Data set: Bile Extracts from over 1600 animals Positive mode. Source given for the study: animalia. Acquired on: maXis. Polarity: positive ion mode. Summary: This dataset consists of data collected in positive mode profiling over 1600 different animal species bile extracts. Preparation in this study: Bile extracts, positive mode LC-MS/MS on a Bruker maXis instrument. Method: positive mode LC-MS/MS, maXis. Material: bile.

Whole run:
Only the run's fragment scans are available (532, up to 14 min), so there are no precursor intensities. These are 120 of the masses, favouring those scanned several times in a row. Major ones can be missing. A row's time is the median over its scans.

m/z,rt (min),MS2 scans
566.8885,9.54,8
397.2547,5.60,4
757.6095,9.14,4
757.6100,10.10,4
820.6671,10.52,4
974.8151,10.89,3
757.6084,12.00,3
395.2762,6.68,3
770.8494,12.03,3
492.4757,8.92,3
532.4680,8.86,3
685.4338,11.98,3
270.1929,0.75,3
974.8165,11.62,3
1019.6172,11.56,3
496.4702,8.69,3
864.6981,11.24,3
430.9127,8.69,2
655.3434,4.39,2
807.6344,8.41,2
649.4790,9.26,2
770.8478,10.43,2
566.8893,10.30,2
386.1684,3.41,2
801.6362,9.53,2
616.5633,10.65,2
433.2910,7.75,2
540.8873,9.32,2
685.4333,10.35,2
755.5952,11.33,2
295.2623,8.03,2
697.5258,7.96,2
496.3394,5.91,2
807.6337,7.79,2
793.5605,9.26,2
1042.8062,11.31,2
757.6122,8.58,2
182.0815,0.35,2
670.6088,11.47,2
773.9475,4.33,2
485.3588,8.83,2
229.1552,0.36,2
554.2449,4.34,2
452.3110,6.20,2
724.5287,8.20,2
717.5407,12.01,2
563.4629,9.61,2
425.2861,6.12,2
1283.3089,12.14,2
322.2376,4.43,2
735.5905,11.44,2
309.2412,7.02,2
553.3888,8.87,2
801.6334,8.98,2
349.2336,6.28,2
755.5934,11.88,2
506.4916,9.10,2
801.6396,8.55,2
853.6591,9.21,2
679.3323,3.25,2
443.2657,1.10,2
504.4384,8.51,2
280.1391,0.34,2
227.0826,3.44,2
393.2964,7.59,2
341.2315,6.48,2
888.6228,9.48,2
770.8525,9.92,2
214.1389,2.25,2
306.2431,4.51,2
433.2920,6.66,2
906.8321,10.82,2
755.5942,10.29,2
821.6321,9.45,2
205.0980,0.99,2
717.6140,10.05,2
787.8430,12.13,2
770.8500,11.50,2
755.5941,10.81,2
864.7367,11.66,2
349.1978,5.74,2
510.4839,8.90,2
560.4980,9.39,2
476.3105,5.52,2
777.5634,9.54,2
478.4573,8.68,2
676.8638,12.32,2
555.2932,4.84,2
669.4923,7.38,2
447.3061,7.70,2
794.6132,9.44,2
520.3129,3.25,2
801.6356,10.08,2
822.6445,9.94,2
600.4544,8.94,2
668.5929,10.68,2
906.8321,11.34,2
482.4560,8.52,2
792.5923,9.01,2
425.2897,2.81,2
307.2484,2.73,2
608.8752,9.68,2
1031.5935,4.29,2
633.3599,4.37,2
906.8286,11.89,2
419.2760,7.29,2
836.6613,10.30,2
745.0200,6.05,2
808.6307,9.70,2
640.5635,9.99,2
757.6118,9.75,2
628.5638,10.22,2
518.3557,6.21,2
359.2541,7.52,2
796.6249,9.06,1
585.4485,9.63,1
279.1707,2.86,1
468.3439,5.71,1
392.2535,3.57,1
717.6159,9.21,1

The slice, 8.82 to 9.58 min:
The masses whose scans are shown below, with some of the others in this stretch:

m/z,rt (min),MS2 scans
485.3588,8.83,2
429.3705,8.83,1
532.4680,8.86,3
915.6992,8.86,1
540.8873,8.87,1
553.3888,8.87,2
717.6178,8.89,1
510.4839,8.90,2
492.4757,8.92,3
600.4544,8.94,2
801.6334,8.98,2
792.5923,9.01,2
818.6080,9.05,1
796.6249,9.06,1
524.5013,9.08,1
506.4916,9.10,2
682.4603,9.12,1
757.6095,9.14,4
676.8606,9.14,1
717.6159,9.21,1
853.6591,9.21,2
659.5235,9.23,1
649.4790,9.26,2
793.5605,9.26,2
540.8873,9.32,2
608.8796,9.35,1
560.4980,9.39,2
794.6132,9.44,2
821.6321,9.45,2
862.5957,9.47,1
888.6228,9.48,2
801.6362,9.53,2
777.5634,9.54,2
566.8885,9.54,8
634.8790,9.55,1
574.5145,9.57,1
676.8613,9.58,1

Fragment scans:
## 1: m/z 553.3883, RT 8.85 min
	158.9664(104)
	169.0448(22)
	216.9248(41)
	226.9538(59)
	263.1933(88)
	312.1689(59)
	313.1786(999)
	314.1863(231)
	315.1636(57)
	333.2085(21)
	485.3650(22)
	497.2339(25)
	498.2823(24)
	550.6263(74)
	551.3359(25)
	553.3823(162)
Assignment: Ion formula probably C30H58NaO5S+.
Candidates for C30H58O5S [M+Na]+, with the chance of each: 0.37 Didodecyl 3,3'-sulphinylbispropionate, CCCCCCCCCCCCOC(=O)CC[S+]([O-])CCC(=O)OCCCCCCCCCCCC; 0.63 not listed

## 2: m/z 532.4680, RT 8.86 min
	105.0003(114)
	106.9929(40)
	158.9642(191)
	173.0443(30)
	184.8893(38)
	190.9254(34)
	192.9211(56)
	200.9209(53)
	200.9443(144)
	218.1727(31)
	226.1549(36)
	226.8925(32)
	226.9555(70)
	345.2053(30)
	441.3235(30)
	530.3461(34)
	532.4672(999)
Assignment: Ion formula probably C34H62NO3+. This scan alone may not settle the call.

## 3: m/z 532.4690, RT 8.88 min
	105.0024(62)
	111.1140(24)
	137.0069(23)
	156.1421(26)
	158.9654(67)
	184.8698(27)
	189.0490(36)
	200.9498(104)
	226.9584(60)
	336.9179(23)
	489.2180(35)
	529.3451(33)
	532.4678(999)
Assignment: Ion formula probably C34H62NO3+. This scan alone may not settle the call.

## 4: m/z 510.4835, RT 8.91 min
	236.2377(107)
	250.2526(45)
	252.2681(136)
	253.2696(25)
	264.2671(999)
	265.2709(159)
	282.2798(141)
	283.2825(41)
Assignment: Characteristic ions: 264.2671 d18:1 sphingoid base. [M+H]+ of Cer 18:1;O2/14:0, C32H63NO3; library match, given at the level the spectrum supports. Belongs to ceramide.

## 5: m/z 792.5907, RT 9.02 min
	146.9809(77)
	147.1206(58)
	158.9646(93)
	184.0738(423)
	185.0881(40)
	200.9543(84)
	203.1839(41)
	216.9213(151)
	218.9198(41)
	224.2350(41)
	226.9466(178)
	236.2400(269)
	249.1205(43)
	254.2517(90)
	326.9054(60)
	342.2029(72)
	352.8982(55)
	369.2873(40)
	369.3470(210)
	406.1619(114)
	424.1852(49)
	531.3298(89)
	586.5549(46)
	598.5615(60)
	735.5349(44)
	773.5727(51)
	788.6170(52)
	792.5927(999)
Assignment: A weak lead: PC O-38:6, C46H82NO7P, [M+H]+.

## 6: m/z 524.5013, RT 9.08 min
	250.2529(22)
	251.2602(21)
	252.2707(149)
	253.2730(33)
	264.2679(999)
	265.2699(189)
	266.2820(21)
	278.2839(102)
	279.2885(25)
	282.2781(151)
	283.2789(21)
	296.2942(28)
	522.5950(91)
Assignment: Assigned ions: 282.2781 C18H36NO+, 264.2679 C18H34N+. Fragments are those of a ceramide. Mass fits Cer 18:1;O2/15:0, C33H65NO3, as [M+H]+.

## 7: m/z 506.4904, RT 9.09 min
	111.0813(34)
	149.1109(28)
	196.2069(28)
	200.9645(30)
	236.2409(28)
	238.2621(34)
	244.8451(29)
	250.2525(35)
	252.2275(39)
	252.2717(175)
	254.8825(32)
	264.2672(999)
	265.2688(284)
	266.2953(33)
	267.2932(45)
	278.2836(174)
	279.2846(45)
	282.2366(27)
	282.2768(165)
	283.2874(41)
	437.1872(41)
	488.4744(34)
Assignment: Appears at about the same time as scan 6, and together they fit one molecule, C33H65NO3, as [M+H]+ there and [M+H-H2O]+ here. Peaks explained: 282.2768 C18H36NO+, 278.2836 C19H36N+, 264.2672 C18H34N+. Fragments are those of a ceramide. Mass fits Cer 18:1;O2/15:0, C33H65NO3, as [M+H-H2O]+.

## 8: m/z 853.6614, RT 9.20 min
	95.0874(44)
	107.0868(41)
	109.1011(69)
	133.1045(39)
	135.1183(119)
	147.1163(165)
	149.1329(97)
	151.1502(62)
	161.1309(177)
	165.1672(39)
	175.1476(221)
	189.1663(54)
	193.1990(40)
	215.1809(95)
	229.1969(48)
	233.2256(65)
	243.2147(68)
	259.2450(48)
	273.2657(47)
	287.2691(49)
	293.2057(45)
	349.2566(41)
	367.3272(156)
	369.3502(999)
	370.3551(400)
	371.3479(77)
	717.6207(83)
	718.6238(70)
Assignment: Low-mass fragments fit 149.1329 C11H17+, 109.1011 C8H13+.

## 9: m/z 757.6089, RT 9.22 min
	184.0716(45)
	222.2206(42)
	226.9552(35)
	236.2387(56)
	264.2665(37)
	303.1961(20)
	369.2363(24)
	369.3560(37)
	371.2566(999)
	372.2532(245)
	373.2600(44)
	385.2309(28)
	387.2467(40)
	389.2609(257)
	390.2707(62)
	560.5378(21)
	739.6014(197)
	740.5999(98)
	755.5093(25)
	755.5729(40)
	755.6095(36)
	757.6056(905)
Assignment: Losses from the precursor: H2O to 739.6014. Formula candidates: C46H81N2O6+ 0.15.

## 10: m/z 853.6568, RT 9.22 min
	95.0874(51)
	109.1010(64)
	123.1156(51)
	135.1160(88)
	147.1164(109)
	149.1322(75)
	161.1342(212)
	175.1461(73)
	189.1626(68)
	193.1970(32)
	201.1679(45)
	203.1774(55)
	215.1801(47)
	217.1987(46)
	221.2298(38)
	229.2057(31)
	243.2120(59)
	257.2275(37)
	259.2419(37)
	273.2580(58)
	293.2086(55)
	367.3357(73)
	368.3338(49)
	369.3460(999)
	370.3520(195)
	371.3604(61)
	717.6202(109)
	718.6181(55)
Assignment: Low-mass fragments fit 149.1322 C11H17+, 109.1010 C8H13+.

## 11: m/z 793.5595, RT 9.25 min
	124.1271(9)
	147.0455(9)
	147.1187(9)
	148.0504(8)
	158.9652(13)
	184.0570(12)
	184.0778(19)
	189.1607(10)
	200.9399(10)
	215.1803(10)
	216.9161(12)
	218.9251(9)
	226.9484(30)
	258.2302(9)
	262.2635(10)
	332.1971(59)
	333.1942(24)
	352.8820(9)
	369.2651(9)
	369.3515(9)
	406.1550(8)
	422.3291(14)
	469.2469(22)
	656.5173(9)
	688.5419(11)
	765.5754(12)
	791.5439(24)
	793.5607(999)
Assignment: Ion formula probably C45H79NO8P+.

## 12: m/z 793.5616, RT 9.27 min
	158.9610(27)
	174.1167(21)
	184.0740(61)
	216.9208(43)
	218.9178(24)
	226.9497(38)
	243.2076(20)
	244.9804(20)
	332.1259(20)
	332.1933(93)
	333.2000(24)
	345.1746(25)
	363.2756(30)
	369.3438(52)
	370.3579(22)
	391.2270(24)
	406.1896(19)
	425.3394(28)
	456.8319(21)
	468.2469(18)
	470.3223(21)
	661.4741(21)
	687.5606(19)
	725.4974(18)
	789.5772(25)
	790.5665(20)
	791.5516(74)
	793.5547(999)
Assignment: Losses from the precursor: C5H8 to 725.4974. Ion formula probably C45H79NO8P+. The selected precursor is its M+1 isotope peak.

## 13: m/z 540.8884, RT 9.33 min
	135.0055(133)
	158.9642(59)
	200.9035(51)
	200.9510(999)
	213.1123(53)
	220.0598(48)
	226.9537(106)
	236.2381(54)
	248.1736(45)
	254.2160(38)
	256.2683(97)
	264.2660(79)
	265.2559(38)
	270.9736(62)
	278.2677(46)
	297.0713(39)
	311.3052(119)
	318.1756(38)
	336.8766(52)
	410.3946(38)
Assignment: Likely inorganic or metal-containing ion.

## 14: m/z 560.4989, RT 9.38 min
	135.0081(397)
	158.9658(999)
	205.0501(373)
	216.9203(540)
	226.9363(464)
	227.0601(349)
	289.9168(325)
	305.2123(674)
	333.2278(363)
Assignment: Ion formula probably C36H66NO3+. This scan alone may not settle the call.

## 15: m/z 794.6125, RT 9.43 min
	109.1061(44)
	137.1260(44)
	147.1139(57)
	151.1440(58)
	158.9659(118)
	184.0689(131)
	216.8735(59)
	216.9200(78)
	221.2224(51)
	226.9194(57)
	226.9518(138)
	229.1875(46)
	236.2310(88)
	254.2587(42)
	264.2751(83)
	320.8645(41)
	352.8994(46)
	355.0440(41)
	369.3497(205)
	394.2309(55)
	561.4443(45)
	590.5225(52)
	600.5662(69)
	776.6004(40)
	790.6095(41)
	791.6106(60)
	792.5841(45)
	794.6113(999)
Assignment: Losses from the precursor: H2O to 776.6004. Ion formula C44H85NNaO9+; adduct and structure open. Another ion of the same compound would help confirm this.

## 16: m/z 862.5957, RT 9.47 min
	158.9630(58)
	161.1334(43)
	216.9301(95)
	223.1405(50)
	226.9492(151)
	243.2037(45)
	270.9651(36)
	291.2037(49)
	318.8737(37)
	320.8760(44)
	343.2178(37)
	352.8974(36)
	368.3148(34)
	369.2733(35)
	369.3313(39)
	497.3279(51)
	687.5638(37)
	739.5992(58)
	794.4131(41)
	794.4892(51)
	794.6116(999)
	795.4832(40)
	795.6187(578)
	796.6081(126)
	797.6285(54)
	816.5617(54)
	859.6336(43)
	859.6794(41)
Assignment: Ion formula probably C47H86NNaO9P+. Another ion of the same compound would help confirm this.

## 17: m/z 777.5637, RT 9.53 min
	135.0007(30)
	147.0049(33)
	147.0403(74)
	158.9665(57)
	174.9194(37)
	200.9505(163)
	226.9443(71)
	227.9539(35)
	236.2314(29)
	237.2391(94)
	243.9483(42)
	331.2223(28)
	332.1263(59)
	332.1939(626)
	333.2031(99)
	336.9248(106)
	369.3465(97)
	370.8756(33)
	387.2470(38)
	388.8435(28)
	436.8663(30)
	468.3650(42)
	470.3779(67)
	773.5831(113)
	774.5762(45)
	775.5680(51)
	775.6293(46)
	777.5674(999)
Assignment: Ion formula probably C44H82KO8+. Another ion of the same compound would help confirm this.

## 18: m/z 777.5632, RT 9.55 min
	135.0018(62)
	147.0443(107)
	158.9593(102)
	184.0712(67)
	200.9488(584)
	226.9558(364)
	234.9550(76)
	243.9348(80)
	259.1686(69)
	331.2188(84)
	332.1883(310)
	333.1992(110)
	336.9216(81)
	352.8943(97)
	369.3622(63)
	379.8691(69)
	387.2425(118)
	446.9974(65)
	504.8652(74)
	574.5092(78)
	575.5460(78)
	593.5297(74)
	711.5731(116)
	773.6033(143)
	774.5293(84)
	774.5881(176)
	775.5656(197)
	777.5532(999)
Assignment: Ion formula probably C44H82KO8+. Another ion of the same compound would help confirm this.

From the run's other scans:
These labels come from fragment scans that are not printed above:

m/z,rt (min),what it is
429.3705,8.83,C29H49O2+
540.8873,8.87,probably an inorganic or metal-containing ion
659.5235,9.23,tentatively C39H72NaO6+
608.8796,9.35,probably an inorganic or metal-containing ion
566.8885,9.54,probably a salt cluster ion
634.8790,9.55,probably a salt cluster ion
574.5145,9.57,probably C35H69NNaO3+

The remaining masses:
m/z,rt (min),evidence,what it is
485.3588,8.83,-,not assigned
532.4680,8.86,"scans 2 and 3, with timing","tentatively C34H62NO3+, though it may just be [M+Na]+ of the molecule that gives 510.4839 (putatively Cer 18:1;O2/14:0)"
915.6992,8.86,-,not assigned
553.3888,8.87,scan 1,tentatively C30H58NaO5S+
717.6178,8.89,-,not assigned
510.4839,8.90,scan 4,"putatively Cer 18:1;O2/14:0, C32H63NO3 [M+H]+"
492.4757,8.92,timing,probably [M+H-H2O]+ of the molecule that gives 510.4839 (putatively Cer 18:1;O2/14:0)
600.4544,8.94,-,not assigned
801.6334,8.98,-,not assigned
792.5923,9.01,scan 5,"tentatively PC O-38:6, C46H82NO7P [M+H]+"
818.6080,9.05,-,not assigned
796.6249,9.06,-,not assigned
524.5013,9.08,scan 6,"Cer 18:1;O2/15:0, C33H65NO3 [M+H]+"
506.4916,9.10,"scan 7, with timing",probably [M+H-H2O]+ of the molecule that gives 524.5013 (Cer 18:1;O2/15:0)
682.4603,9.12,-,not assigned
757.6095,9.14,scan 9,not assigned
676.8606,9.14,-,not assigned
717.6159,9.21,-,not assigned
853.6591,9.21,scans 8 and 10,not assigned
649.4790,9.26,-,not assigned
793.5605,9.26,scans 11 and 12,perhaps an isotope peak of C45H79NO8P+
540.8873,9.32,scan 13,probably an inorganic or metal-containing ion
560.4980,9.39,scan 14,tentatively C36H66NO3+
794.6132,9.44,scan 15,probably C44H85NNaO9+
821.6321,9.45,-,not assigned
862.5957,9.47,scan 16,tentatively C47H86NNaO9P+
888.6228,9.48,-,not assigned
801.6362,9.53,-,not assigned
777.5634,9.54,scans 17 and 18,tentatively C44H82KO8+
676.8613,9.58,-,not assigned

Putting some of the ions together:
- At 8.90 min, 2 masses probably come from one molecule, putatively Cer 18:1;O2/14:0 (C32H63NO3): 510.4839 [M+H]+ and 492.4757 [M+H-H2O]+.
- At 9.08 min, 2 masses probably come from one molecule, Cer 18:1;O2/15:0 (C33H65NO3): 524.5013 [M+H]+ and 506.4916 [M+H-H2O]+.